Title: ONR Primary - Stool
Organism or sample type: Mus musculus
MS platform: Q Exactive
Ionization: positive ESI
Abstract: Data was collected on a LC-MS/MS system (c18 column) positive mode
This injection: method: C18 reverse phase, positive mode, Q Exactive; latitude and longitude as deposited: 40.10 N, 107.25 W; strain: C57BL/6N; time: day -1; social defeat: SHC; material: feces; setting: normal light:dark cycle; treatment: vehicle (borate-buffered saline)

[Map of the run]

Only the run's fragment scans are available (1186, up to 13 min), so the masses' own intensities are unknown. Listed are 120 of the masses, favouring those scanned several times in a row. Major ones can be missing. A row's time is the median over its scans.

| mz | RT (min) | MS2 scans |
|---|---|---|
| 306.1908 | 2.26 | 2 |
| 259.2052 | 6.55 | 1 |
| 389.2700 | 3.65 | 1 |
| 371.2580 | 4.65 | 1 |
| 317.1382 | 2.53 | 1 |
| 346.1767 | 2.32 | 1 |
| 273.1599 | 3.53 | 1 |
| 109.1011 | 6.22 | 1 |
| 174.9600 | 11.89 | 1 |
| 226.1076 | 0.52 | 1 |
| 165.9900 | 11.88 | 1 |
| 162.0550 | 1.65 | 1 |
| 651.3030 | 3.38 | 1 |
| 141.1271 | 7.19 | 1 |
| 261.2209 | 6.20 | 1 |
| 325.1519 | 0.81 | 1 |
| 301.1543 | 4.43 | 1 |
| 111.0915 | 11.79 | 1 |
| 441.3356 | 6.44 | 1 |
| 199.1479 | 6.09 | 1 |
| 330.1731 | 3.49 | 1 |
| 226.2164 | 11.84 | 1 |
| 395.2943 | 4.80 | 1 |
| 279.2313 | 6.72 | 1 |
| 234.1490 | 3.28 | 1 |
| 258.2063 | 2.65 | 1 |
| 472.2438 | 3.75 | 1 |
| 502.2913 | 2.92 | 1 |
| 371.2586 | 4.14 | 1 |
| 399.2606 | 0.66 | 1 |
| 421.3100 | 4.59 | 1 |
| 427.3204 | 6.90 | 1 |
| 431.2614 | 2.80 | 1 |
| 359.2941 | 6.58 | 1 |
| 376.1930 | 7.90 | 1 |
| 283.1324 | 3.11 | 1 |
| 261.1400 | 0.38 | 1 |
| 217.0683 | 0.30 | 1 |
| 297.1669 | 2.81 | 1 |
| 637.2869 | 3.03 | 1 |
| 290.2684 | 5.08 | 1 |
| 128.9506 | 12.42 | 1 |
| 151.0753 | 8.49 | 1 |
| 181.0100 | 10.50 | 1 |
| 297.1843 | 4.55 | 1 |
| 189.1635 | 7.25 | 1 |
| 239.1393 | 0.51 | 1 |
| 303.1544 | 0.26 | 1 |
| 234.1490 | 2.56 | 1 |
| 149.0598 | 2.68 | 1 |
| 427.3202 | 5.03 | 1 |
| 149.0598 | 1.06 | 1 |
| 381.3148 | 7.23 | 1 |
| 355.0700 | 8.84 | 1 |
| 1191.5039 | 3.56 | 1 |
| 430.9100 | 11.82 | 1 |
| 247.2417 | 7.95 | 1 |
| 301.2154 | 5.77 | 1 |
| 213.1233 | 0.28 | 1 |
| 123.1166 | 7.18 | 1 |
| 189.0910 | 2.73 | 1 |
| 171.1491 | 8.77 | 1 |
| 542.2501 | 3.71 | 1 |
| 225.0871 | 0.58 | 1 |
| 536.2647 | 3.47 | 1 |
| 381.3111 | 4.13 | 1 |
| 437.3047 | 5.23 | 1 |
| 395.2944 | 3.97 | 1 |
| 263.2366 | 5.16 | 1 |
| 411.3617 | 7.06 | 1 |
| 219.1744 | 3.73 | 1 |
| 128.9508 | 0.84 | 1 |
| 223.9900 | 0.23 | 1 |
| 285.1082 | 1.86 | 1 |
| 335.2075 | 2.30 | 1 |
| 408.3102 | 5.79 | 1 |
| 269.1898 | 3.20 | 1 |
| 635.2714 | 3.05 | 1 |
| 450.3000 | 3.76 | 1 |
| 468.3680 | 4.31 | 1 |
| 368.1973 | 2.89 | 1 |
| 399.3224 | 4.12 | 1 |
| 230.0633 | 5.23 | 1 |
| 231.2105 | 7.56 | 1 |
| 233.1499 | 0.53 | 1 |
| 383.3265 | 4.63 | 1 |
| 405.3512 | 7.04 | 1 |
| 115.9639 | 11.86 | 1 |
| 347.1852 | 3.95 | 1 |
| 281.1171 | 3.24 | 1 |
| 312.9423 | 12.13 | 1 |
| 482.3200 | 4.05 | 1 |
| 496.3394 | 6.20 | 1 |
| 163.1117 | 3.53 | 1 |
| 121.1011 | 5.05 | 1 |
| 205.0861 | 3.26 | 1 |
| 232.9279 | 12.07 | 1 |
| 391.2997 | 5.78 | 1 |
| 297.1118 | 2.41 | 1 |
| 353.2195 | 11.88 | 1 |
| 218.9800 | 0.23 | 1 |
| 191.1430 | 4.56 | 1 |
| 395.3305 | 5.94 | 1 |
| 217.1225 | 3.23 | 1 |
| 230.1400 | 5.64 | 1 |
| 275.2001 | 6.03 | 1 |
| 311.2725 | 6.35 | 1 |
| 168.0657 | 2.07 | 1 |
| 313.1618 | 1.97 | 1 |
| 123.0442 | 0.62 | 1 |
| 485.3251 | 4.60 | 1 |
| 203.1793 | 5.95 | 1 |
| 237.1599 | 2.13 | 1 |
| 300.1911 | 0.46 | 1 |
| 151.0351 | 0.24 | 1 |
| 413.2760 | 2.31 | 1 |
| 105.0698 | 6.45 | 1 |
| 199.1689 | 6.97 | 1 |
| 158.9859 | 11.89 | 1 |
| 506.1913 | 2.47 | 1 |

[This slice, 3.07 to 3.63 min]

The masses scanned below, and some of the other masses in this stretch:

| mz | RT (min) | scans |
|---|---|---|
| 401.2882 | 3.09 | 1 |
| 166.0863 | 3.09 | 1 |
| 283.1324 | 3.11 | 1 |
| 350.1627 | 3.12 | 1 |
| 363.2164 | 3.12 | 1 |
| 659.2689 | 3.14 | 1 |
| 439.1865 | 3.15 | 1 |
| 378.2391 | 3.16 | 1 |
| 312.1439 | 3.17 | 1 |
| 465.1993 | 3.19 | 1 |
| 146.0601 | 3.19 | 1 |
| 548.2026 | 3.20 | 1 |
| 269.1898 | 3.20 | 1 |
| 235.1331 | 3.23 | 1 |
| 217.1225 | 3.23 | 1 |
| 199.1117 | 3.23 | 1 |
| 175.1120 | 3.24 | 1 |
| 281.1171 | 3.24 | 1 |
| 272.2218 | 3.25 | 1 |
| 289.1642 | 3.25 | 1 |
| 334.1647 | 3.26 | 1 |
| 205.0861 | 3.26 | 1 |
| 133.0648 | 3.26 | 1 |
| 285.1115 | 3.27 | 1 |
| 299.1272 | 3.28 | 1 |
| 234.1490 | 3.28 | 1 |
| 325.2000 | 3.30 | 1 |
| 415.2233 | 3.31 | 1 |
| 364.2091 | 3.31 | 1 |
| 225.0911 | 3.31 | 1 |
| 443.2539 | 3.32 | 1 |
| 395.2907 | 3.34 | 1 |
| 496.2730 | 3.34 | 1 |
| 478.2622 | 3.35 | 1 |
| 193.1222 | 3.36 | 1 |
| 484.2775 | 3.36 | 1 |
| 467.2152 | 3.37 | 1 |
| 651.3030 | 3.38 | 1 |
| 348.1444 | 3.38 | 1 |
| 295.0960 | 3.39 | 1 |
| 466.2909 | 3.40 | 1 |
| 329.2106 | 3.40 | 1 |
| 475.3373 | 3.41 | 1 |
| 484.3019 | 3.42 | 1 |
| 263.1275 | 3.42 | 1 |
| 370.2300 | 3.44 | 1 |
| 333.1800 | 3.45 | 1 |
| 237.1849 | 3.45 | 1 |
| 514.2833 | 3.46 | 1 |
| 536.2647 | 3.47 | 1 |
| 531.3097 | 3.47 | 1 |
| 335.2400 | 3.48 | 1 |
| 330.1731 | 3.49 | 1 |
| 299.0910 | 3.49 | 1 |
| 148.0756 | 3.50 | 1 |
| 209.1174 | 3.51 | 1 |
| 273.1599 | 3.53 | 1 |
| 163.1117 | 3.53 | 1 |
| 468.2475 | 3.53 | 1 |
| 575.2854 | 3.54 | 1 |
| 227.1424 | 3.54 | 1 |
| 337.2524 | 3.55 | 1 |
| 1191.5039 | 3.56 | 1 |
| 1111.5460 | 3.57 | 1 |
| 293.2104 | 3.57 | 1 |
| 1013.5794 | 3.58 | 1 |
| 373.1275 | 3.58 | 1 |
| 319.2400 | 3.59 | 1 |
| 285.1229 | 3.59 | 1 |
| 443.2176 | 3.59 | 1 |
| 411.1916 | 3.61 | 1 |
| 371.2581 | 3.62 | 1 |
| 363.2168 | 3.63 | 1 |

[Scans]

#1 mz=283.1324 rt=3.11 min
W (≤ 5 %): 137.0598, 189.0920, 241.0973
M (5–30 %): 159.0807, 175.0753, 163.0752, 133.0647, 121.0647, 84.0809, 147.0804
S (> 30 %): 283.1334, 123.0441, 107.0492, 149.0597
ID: Small ions: 123.0441 C7H7O2+, 121.0647 C8H9O+, 107.0492 C7H7O+, 84.0809 C5H10N+.

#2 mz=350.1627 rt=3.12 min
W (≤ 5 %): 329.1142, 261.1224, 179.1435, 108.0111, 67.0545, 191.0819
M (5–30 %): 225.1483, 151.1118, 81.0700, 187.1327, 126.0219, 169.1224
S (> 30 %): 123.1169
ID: Small ions: 169.1224 C10H17O2+, 151.1118 C10H15O+, 123.1169 C9H15+, 81.0700 C6H9+. Tentative formulas, best first: C15H28NO6S+, score 0.40.

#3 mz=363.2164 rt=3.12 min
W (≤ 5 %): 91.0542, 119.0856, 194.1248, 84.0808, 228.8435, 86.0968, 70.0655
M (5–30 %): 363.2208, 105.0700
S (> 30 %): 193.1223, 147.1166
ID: C21H31O5+; most likely C21H30O5 as [M+H]+. No structure assigned. (p = 0.73).
Peaks: 91.0542 = C7H7+; 105.0700 = C8H9+; 147.1166 = C11H15+; 193.1223 = C12H17O2+; 363.2208 = C21H31O5+ (precursor)

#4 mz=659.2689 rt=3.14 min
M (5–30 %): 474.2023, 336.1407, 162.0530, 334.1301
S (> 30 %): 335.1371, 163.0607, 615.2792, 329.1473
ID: Best ion formula, uncertain: C33H40N4NaO9+. (p = 0.74). Class: Tetrapyrroles and derivatives.
Peaks: 162.0530 = C7H9NNaO2+; 329.1473 = C16H22N2NaO4+; 335.1371 = C18H20N2NaO3+; 615.2792 = C32H40N4NaO7+

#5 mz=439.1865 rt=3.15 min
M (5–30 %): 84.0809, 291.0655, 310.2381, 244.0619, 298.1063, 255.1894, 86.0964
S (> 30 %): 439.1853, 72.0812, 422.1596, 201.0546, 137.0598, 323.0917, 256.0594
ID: Mass differences fit NH3 to 422.1596. Tentative formulas, best first: C24H27N2O6+, score 0.77. If C24H27N2O6+: assigned ions: 422.1596 C24H24NO6+, 323.0917 C19H15O5+, 298.1063 C17H16NO4+, 291.0655 C18H11O4+, 256.0594 C14H10NO4+, 201.0546 C12H9O3+, 137.0598 C8H9O2+, 86.0964 C5H12N+, 84.0809 C5H10N+, 72.0812 C4H10N+.

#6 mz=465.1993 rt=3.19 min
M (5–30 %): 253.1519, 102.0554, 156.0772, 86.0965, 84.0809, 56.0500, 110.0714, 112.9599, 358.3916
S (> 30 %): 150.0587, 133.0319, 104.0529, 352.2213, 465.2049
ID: The ion is C24H30N2NaO6+. Another ion of the same compound would help confirm this. Some main peaks are unassigned, so the spectrum may be mixed.

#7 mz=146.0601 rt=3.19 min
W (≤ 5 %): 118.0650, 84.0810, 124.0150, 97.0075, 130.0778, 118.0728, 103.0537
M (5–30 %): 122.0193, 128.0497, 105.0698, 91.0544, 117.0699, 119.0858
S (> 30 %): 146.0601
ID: The ion is C9H8NO+.

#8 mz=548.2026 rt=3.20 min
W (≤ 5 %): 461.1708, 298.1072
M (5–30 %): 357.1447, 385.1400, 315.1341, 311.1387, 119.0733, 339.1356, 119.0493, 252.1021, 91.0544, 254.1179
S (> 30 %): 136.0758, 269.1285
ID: C29H30N3O8+; most likely C29H29N3O8 as [M+H]+. No structure assigned. (p = 0.96). Class: Carboxylic acids and derivatives.
Peaks: 91.0544 = C7H7+; 119.0493 = C8H7O+; 136.0758 = C8H10NO+; 252.1021 = C16H14NO2+; 254.1179 = C16H16NO2+; 269.1285 = C16H17N2O2+; 311.1387 = C18H19N2O3+; 315.1341 = C17H19N2O4+; 357.1447 = C19H21N2O5+; 385.1400 = C20H21N2O6+
Possible structures for C29H29N3O8 [M+H]+ (probability): 0.18 CC(=O)NC1Cc2ccc(cc2)Oc2cc(ccc2O)CC(C(=O)O)N=C(O)C(Cc2ccc(O)cc2)N=C1O; 0.15 CC(=O)NC1Cc2cccc(c2)Oc2cc(ccc2O)CC(C(=O)O)NC(=O)C(Cc2ccc(O)cc2)NC1=O; 0.67 something else

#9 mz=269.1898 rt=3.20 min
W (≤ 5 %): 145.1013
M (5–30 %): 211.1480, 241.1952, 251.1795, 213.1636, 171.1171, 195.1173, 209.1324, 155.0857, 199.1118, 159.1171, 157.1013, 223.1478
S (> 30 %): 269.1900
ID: Mass differences fit H2O to 251.1795, CO to 241.1952, C2H6O to 223.1478. Small ions: 171.1171 C13H15+, 159.1171 C12H15+, 157.1013 C12H13+, 155.0857 C12H11+, 145.1013 C11H13+.

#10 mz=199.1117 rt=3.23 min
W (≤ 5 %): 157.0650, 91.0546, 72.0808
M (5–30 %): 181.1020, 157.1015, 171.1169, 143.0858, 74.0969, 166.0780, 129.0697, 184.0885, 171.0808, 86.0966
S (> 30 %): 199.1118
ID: Mass differences fit H2O to 181.1020, CO to 171.1169, C2H4 to 171.0808, C2H2O to 157.1015. Small ions: 171.1169 C13H15+, 157.1015 C12H13+, 143.0858 C11H11+, 129.0697 C10H9+, 91.0546 C7H7+, 74.0969 C4H12N+. Often a marker: 91.0546 (benzyl or tropylium); isomers are possible.

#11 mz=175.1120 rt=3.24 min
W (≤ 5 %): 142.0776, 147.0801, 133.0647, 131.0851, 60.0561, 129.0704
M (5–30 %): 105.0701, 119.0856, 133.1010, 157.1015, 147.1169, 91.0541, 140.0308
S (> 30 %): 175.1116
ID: Mass differences fit H2O to 157.1015, CO to 147.1169, C2H4 to 147.0801, C2H2O to 133.1010. Small ions: 157.1015 C12H13+, 147.1169 C11H15+, 133.1010 C10H13+, 131.0851 C10H11+, 129.0704 C10H9+, 119.0856 C9H11+, 105.0701 C8H9+, 91.0541 C7H7+. Often a marker: 91.0541 (benzyl or tropylium); isomers are possible.

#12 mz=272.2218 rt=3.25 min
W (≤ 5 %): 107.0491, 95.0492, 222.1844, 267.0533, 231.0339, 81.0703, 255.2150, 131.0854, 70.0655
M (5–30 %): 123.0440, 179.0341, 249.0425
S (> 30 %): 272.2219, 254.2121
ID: [M+H]+ of C15H29NO3; best candidate, uncertain: COC(=O)CCCCCCCC1CCC(O)C(C)N1. (p = 0.66).
Peaks: 70.0655 = C4H8N+; 81.0703 = C6H9+; 95.0492 = C6H7O+; 107.0491 = C7H7O+; 123.0440 = C7H7O2+; 131.0854 = C10H11+; 222.1844 = C14H24NO+; 254.2121 = C15H28NO2+; 272.2219 = C15H30NO3+ (precursor)
Possible structures for C15H29NO3 [M+H]+ (probability): 0.66 COC(=O)CCCCCCCC1CCC(O)C(C)N1; 0.03 COC1CCC(CCC2NC(C)CCC2O)CC1O; 0.31 something else

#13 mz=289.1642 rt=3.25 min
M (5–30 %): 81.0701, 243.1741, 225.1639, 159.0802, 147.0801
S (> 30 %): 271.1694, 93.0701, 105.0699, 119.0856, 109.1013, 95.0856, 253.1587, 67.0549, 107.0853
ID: C14H25O6+; most likely C14H24O6 as [M+H]+. No structure assigned. Another ion of the same compound would help confirm this. (p = 0.72).
Peaks: 67.0549 = C5H7+; 81.0701 = C6H9+; 93.0701 = C7H9+; 95.0856 = C7H11+; 105.0699 = C8H9+; 107.0853 = C8H11+; 109.1013 = C8H13+; 119.0856 = C9H11+; 147.0801 = C10H11O+; 159.0802 = C11H11O+

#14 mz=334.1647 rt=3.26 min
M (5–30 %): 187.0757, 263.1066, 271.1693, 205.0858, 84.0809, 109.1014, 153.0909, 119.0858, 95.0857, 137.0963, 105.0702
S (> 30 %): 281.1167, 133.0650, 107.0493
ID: C18H24NO5+; most likely C18H20O5 as [M+NH4]+. No structure assigned. (p = 0.94).
Peaks: 95.0857 = C7H11+; 105.0702 = C8H9+; 107.0493 = C7H7O+; 109.1014 = C8H13+; 119.0858 = C9H11+; 133.0650 = C9H9O+; 137.0963 = C9H13O+; 153.0909 = C9H13O2+; 187.0757 = C12H11O2+; 205.0858 = C12H13O3+; 263.1066 = C18H15O2+; 281.1167 = C18H17O3+

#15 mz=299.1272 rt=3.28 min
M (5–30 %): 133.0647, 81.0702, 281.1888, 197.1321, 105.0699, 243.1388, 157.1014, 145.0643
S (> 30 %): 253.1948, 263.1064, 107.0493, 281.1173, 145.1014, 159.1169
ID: The ion is C18H19O4+. (p = 1.00).
Peaks: 81.0702 = C6H9+; 105.0699 = C8H9+; 107.0493 = C7H7O+; 133.0647 = C9H9O+; 145.0643 = C10H9O+; 145.1014 = C11H13+; 157.1014 = C12H13+; 159.1169 = C12H15+; 197.1321 = C15H17+; 243.1388 = C16H19O2+; 263.1064 = C18H15O2+; 281.1173 = C18H17O3+

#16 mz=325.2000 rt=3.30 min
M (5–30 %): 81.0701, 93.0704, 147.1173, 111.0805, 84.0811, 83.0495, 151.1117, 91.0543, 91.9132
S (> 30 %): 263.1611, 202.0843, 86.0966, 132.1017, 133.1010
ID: Small ions: 151.1117 C10H15O+, 147.1173 C11H15+, 133.1010 C10H13+, 132.1017 C6H14NO2+, 111.0805 C7H11O+, 93.0704 C7H9+, 91.0543 C7H7+, 86.0966 C5H12N+, 84.0811 C5H10N+, 83.0495 C5H7O+, 81.0701 C6H9+. Often a marker: 86.0966 (leucine or isoleucine immonium), 84.0811 (lysine or pipecolate immonium); isomers are possible.

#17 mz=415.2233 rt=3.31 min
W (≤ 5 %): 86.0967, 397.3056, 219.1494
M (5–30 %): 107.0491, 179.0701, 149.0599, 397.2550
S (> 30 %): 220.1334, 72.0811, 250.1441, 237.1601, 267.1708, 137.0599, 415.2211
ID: C23H31N2O5+; most likely C23H30N2O5 as [M+H]+. No structure assigned. (p = 1.00). Class: Phenols.
Peaks: 72.0811 = C4H10N+; 107.0491 = C7H7O+; 137.0599 = C8H9O2+; 149.0599 = C9H9O2+; 179.0701 = C10H11O3+; 220.1334 = C13H18NO2+; 237.1601 = C13H21N2O2+; 250.1441 = C14H20NO3+; 267.1708 = C14H23N2O3+; 415.2211 = C23H31N2O5+ (precursor)
Possible structures for C23H30N2O5 [M+H]+ (probability): 0.21 COc1cc(CCC(=O)NCCCCNC(=O)CCc2ccc(O)cc2)ccc1O (in silico); 0.79 something else

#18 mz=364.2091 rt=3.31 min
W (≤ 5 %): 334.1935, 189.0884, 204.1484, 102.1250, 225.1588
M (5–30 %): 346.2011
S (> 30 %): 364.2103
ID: Best ion formula, uncertain: C18H31NNaO5+. This scan alone may not settle the call.

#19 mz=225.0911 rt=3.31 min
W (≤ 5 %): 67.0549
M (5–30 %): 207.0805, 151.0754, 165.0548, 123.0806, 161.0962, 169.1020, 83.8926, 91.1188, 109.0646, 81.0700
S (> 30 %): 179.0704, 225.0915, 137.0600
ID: The ion is C15H13O2+. This scan alone may not settle the call.

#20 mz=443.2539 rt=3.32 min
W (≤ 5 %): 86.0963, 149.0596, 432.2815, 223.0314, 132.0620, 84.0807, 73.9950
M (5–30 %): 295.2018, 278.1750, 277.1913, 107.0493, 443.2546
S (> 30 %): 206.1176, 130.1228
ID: C25H35N2O5+; most likely C25H34N2O5 as [M+H]+. No structure assigned. (p = 0.81).
Peaks: 86.0963 = C5H12N+; 107.0493 = C7H7O+; 130.1228 = C7H16NO+; 149.0596 = C9H9O2+; 206.1176 = C12H16NO2+; 277.1913 = C16H25N2O2+; 278.1750 = C16H24NO3+; 295.2018 = C16H27N2O3+; 443.2546 = C25H35N2O5+ (precursor)
Possible structures for C25H34N2O5 [M+H]+ (probability): 0.18 O=C(CCc1ccc(O)cc1)NCCCN(CCCCO)C(=O)CCc1ccc(O)cc1 (in silico); 0.82 something else

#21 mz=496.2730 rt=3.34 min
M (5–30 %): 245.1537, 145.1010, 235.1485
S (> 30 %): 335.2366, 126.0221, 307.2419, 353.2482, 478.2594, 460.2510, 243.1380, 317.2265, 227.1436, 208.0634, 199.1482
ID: The ion is C26H42NO6S+. (p = 1.00). Class: Steroids and steroid derivatives.
Peaks: 126.0221 = C2H8NO3S+; 145.1010 = C11H13+; 199.1482 = C15H19+; 208.0634 = C7H14NO4S+; 227.1436 = C16H19O+; 235.1485 = C18H19+; 243.1380 = C16H19O2+; 245.1537 = C16H21O2+; 307.2419 = C23H31+; 317.2265 = C24H29+; 335.2366 = C24H31O+; 353.2482 = C24H33O2+; 460.2510 = C26H38NO4S+

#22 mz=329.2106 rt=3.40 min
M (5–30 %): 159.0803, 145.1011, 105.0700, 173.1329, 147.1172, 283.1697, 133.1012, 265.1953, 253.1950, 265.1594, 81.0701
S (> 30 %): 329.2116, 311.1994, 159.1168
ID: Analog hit: FA 20:5;O | [M+H-H2O]+ | delta +27.9949 | +CO. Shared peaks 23, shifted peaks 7. Ion formula C21H29O3+. Treat the relationship as a lead only.
Peaks: 81.0701 = C6H9+; 105.0700 = C8H9+; 133.1012 = C10H13+; 145.1011 = C11H13+; 147.1172 = C11H15+; 159.0803 = C11H11O+; 159.1168 = C12H15+; 173.1329 = C13H17+; 265.1594 = C19H21O+; 265.1953 = C20H25+; 283.1697 = C19H23O2+; 311.1994 = C21H27O2+; 329.2116 = C21H29O3+ (precursor)

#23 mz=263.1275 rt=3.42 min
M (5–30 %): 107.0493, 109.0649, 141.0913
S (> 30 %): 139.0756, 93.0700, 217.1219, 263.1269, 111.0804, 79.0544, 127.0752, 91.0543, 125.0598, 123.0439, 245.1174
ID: The ion is best explained as C15H19O4+.
Peaks: 79.0544 = C6H7+; 91.0543 = C7H7+; 93.0700 = C7H9+; 107.0493 = C7H7O+; 109.0649 = C7H9O+; 111.0804 = C7H11O+; 123.0439 = C7H7O2+; 125.0598 = C7H9O2+; 127.0752 = C7H11O2+; 139.0756 = C8H11O2+; 141.0913 = C8H13O2+; 217.1219 = C14H17O2+; 245.1174 = C15H17O3+; 263.1269 = C15H19O4+ (precursor)

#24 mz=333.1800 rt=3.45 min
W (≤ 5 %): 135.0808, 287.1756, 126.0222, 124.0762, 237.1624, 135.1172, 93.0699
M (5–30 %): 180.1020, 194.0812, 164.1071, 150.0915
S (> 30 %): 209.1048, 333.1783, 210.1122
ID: Best ion formula, uncertain: C18H25N2O4+. (p = 0.52).
Peaks: 135.0808 = C9H11O+; 150.0915 = C9H12NO+; 164.1071 = C10H14NO+; 180.1020 = C10H14NO2+; 194.0812 = C10H12NO3+; 209.1048 = C11H15NO3+•; 210.1122 = C11H16NO3+; 287.1756 = C17H23N2O2+; 333.1783 = C18H25N2O4+ (precursor)

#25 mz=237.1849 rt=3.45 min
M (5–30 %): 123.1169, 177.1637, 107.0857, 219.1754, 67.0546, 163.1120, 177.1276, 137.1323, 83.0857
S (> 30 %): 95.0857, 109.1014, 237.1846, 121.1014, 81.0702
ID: C15H25O2+; most likely C15H24O2 as [M+H]+. No structure assigned. (p = 0.86).
Peaks: 67.0546 = C5H7+; 81.0702 = C6H9+; 83.0857 = C6H11+; 95.0857 = C7H11+; 107.0857 = C8H11+; 109.1014 = C8H13+; 121.1014 = C9H13+; 123.1169 = C9H15+; 137.1323 = C10H17+; 163.1120 = C11H15O+; 177.1276 = C12H17O+; 177.1637 = C13H21+; 219.1754 = C15H23O+; 237.1846 = C15H25O2+ (precursor)

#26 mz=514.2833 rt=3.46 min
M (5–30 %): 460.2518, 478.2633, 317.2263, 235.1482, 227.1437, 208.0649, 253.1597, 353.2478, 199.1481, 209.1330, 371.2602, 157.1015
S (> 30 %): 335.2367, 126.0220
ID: [M+H]+ of C26H43NO7S; best candidate, uncertain: 7-oxo-taurodeoxycholate, CC(CCC(=O)NCCS(=O)(=O)O)C1CCC2C3C(=O)CC4CC(O)CCC4(C)C3CC(O)C12C. (p = 0.54). Class: Steroids and steroid derivatives.
Peaks: 126.0220 = C2H8NO3S+; 157.1015 = C12H13+; 199.1481 = C15H19+; 209.1330 = C16H17+; 227.1437 = C16H19O+; 235.1482 = C18H19+; 253.1597 = C18H21O+; 317.2263 = C24H29+; 335.2367 = C24H31O+; 353.2478 = C24H33O2+; 371.2602 = C21H39O3S+; 460.2518 = C26H38NO4S+; 478.2633 = C26H40NO5S+
Possible structures for C26H43NO7S [M+H]+ (probability): 0.54 7-oxo-taurodeoxycholate, CC(CCC(=O)NCCS(=O)(=O)O)C1CCC2C3C(=O)CC4CC(O)CCC4(C)C3CC(O)C12C; 0.46 something else

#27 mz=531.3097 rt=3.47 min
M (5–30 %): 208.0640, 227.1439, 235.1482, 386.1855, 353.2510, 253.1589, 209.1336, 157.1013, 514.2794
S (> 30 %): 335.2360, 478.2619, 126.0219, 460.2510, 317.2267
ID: Elutes with scan 26, and the two masses fit one molecule, C26H43NO7S, as [M+H]+ there and [M+NH4]+ here. The ion is then C26H47N2O7S+.
Peaks: 126.0219 = C2H8NO3S+; 157.1013 = C12H13+; 208.0640 = C7H14NO4S+; 227.1439 = C16H19O+; 353.2510 = C21H37O2S+; 386.1855 = C18H30N2O5S+•; 460.2510 = C26H38NO4S+; 478.2619 = C26H40NO5S+
Possible structures for C26H43NO7S [M+NH4]+ (probability): 0.44 7-oxo-taurodeoxycholate, CC(CCC(=O)NCCS(=O)(=O)O)C1CCC2C3C(=O)CC4CC(O)CCC4(C)C3CC(O)C12C; 0.56 something else

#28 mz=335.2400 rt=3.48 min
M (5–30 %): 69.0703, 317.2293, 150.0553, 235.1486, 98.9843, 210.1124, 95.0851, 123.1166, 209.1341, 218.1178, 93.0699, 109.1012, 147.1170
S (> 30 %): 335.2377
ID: Mass differences fit H2O to 317.2293. Small ions: 147.1170 C11H15+, 123.1166 C9H15+, 109.1012 C8H13+, 95.0851 C7H11+, 93.0699 C7H9+, 69.0703 C5H9+.

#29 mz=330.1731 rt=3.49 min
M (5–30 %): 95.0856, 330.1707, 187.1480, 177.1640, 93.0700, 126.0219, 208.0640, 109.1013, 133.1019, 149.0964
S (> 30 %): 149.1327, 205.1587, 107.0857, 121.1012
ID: Best ion formula, uncertain: C16H28NO4S+. This scan alone may not settle the call. (p = 0.77).
Peaks: 93.0700 = C7H9+; 95.0856 = C7H11+; 107.0857 = C8H11+; 109.1013 = C8H13+; 121.1012 = C9H13+; 126.0219 = C2H8NO3S+; 133.1019 = C10H13+; 149.0964 = C10H13O+; 149.1327 = C11H17+; 177.1640 = C13H21+; 187.1480 = C14H19+; 205.1587 = C14H21O+; 208.0640 = C7H14NO4S+; 330.1707 = C16H28NO4S+ (precursor)

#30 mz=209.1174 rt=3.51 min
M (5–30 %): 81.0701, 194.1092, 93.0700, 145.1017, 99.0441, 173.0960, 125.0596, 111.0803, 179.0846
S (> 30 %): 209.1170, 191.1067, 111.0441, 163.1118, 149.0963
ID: The ion is C12H17O3+. (p = 1.00).
Peaks: 81.0701 = C6H9+; 93.0700 = C7H9+; 99.0441 = C5H7O2+; 111.0441 = C6H7O2+; 111.0803 = C7H11O+; 125.0596 = C7H9O2+; 145.1017 = C11H13+; 149.0963 = C10H13O+; 163.1118 = C11H15O+; 173.0960 = C12H13O+; 191.1067 = C12H15O2+; 209.1170 = C12H17O3+ (precursor)

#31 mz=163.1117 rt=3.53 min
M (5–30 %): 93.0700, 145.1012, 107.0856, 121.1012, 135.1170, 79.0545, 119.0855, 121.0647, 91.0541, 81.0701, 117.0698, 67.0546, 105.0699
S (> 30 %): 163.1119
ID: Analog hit: Dihydrojasmonic Acid | CCCCCC1C(=O)CCC1CC(=O)O | [M+H-2H2O]+ | delta -14.0157 | -CH2. (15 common, 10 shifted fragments) That gives C11H15O+. Treat the relationship as a lead only.
Peaks: 67.0546 = C5H7+; 79.0545 = C6H7+; 81.0701 = C6H9+; 91.0541 = C7H7+; 93.0700 = C7H9+; 105.0699 = C8H9+; 107.0856 = C8H11+; 117.0698 = C9H9+; 119.0855 = C9H11+; 121.0647 = C8H9O+; 121.1012 = C9H13+; 135.1170 = C10H15+; 145.1012 = C11H13+; 163.1119 = C11H15O+ (precursor)

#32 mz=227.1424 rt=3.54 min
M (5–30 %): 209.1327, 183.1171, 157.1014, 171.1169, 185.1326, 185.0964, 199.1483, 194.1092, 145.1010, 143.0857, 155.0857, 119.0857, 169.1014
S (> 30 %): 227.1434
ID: The ion is C16H19O+. (p = 1.00).
Peaks: 119.0857 = C9H11+; 143.0857 = C11H11+; 145.1010 = C11H13+; 155.0857 = C12H11+; 157.1014 = C12H13+; 169.1014 = C13H13+; 171.1169 = C13H15+; 183.1171 = C14H15+; 185.0964 = C13H13O+; 185.1326 = C14H17+; 194.1092 = C15H14+•; 199.1483 = C15H19+; 209.1327 = C16H17+; 227.1434 = C16H19O+ (precursor)

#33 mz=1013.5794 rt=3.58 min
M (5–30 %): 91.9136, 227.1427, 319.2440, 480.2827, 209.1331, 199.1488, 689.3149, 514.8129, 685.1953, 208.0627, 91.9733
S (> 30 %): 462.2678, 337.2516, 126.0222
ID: The ion is C52H89N2O13S2+. Another ion of the same compound would help confirm this. (p = 0.95).
Peaks: 126.0222 = C2H8NO3S+; 199.1488 = C15H19+; 209.1331 = C16H17+; 227.1427 = C16H19O+; 462.2678 = C26H40NO4S+; 689.3149 = C32H53N2O10S2+

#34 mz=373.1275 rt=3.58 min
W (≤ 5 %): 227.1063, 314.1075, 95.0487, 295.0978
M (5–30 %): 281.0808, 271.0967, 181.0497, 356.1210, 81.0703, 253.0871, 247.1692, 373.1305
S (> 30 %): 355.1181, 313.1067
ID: C20H21O7+; most likely C20H20O7 as [M+H]+. No structure assigned. (p = 0.87).
Peaks: 81.0703 = C6H9+; 181.0497 = C9H9O4+; 227.1063 = C15H15O2+; 271.0967 = C16H15O4+; 281.0808 = C17H13O4+; 313.1067 = C18H17O5+; 355.1181 = C20H19O6+; 373.1305 = C20H21O7+ (precursor)

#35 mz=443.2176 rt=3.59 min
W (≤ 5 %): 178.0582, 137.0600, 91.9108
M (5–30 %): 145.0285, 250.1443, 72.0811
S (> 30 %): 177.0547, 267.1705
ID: The ion is C24H31N2O6+. (p = 0.95). Class: Cinnamic acids and derivatives.
Peaks: 72.0811 = C4H10N+; 145.0285 = C9H5O2+; 177.0547 = C10H9O3+; 250.1443 = C14H20NO3+; 267.1705 = C14H23N2O3+

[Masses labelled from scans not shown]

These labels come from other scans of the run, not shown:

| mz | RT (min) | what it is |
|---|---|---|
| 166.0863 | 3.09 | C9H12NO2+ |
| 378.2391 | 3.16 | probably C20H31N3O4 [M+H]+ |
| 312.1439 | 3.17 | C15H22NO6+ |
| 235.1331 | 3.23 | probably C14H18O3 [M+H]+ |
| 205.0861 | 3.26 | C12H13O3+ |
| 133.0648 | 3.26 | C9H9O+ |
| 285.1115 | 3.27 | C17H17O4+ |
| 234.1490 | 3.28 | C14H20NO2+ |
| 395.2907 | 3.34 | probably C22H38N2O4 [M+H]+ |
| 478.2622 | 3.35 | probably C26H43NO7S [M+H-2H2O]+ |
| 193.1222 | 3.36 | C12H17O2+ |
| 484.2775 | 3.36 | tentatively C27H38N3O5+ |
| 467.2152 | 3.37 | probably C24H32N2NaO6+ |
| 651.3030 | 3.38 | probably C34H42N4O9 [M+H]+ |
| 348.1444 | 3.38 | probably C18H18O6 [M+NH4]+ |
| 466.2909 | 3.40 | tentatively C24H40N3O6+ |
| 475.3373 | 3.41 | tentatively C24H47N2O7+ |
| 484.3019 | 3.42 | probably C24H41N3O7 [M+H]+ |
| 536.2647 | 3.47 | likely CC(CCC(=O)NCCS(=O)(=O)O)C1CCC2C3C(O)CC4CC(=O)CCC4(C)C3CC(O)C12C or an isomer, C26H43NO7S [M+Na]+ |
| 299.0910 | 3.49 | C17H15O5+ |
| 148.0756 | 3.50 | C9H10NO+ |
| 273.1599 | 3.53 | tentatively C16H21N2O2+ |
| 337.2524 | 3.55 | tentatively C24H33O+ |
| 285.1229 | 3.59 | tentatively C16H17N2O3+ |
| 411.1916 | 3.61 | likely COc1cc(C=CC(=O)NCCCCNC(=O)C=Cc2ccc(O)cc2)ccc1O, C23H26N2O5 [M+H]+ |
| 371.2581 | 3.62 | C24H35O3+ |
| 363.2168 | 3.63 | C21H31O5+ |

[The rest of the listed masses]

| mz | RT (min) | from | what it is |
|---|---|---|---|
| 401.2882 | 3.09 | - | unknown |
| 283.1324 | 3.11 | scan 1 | unknown |
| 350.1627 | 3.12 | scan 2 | unknown |
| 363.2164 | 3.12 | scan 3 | probably C21H30O5 [M+H]+ |
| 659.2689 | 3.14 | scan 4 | tentatively C33H40N4NaO9+ |
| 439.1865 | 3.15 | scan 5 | unknown |
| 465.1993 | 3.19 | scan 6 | probably C24H30N2NaO6+ (the spectrum may be mixed) |
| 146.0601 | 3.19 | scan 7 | probably C9H8NO+ |
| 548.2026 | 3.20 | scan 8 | probably C29H29N3O8 [M+H]+ |
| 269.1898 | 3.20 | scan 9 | unknown |
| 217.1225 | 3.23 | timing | probably [M+H-H2O]+ of the molecule that gives 235.1331 (C14H18O3) |
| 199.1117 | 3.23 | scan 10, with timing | probably [M+H-2H2O]+ of the molecule that gives 235.1331 (C14H18O3) |
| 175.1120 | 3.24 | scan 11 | unknown |
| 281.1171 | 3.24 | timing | probably [M+H-2H2O]+ of the molecule that gives 334.1647 (C18H20O5) |
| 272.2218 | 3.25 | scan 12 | tentatively COC(=O)CCCCCCCC1CCC(O)C(C)N1, C15H29NO3 [M+H]+ |
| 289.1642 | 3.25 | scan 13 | probably C14H24O6 [M+H]+ |
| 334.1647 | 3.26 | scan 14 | probably C18H20O5 [M+NH4]+ |
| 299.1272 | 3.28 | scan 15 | C18H19O4+ |
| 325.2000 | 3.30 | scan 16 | unknown |
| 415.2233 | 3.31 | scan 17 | probably C23H30N2O5 [M+H]+ |
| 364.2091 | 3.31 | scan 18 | tentatively C18H31NNaO5+ |
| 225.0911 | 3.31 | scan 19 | probably C15H13O2+ |
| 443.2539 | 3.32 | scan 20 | probably C25H34N2O5 [M+H]+ |
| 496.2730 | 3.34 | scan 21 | C26H42NO6S+ |
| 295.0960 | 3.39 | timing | probably [M+H-2H2O]+ of the molecule that gives 348.1444 (C18H18O6) |
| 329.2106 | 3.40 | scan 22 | C21H29O3+ |
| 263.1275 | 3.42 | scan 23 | C15H19O4+ |
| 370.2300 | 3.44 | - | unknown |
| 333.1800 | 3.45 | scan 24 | tentatively C18H25N2O4+ |
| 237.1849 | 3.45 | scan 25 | probably C15H24O2 [M+H]+ |
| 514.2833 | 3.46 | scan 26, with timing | tentatively 7-oxo-taurodeoxycholate, C26H43NO7S [M+H]+, though it may just be [M+H]+ of the molecule that gives 536.2647 (C26H43NO7S) |
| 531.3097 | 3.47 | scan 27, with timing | probably [M+NH4]+ of the molecule that gives 536.2647 (C26H43NO7S) |
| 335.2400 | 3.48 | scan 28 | unknown |
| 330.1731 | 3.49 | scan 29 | tentatively C16H28NO4S+ |
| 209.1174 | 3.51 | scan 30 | C12H17O3+ |
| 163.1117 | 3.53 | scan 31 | C11H15O+ |
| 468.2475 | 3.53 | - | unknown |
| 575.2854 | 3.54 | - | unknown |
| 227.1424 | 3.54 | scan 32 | C16H19O+ |
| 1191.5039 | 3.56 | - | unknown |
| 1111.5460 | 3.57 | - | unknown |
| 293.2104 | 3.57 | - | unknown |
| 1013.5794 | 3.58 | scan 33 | probably C52H89N2O13S2+ |
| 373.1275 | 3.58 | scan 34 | probably C20H20O7 [M+H]+ |
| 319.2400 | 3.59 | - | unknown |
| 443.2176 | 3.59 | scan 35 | C24H31N2O6+ |

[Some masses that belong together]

- At 3.23 min, 3 masses probably come from one molecule, C14H18O3: 235.1331 [M+H]+, 217.1225 [M+H-H2O]+ and 199.1117 [M+H-2H2O]+.
- At 3.26 min, 2 masses probably come from one molecule, C18H20O5: 334.1647 [M+NH4]+ and 281.1171 [M+H-2H2O]+.
- At 3.38 min, 2 masses probably come from one molecule, C18H18O6: 348.1444 [M+NH4]+ and 295.0960 [M+H-2H2O]+.
- At 3.47 min, 2 masses probably come from one molecule, likely CC(CCC(=O)NCCS(=O)(=O)O)C1CCC2C3C(O)CC4CC(=O)CCC4(C)C3CC(O)C12C or an isomer (C26H43NO7S): 536.2647 [M+Na]+ and 531.3097 [M+NH4]+.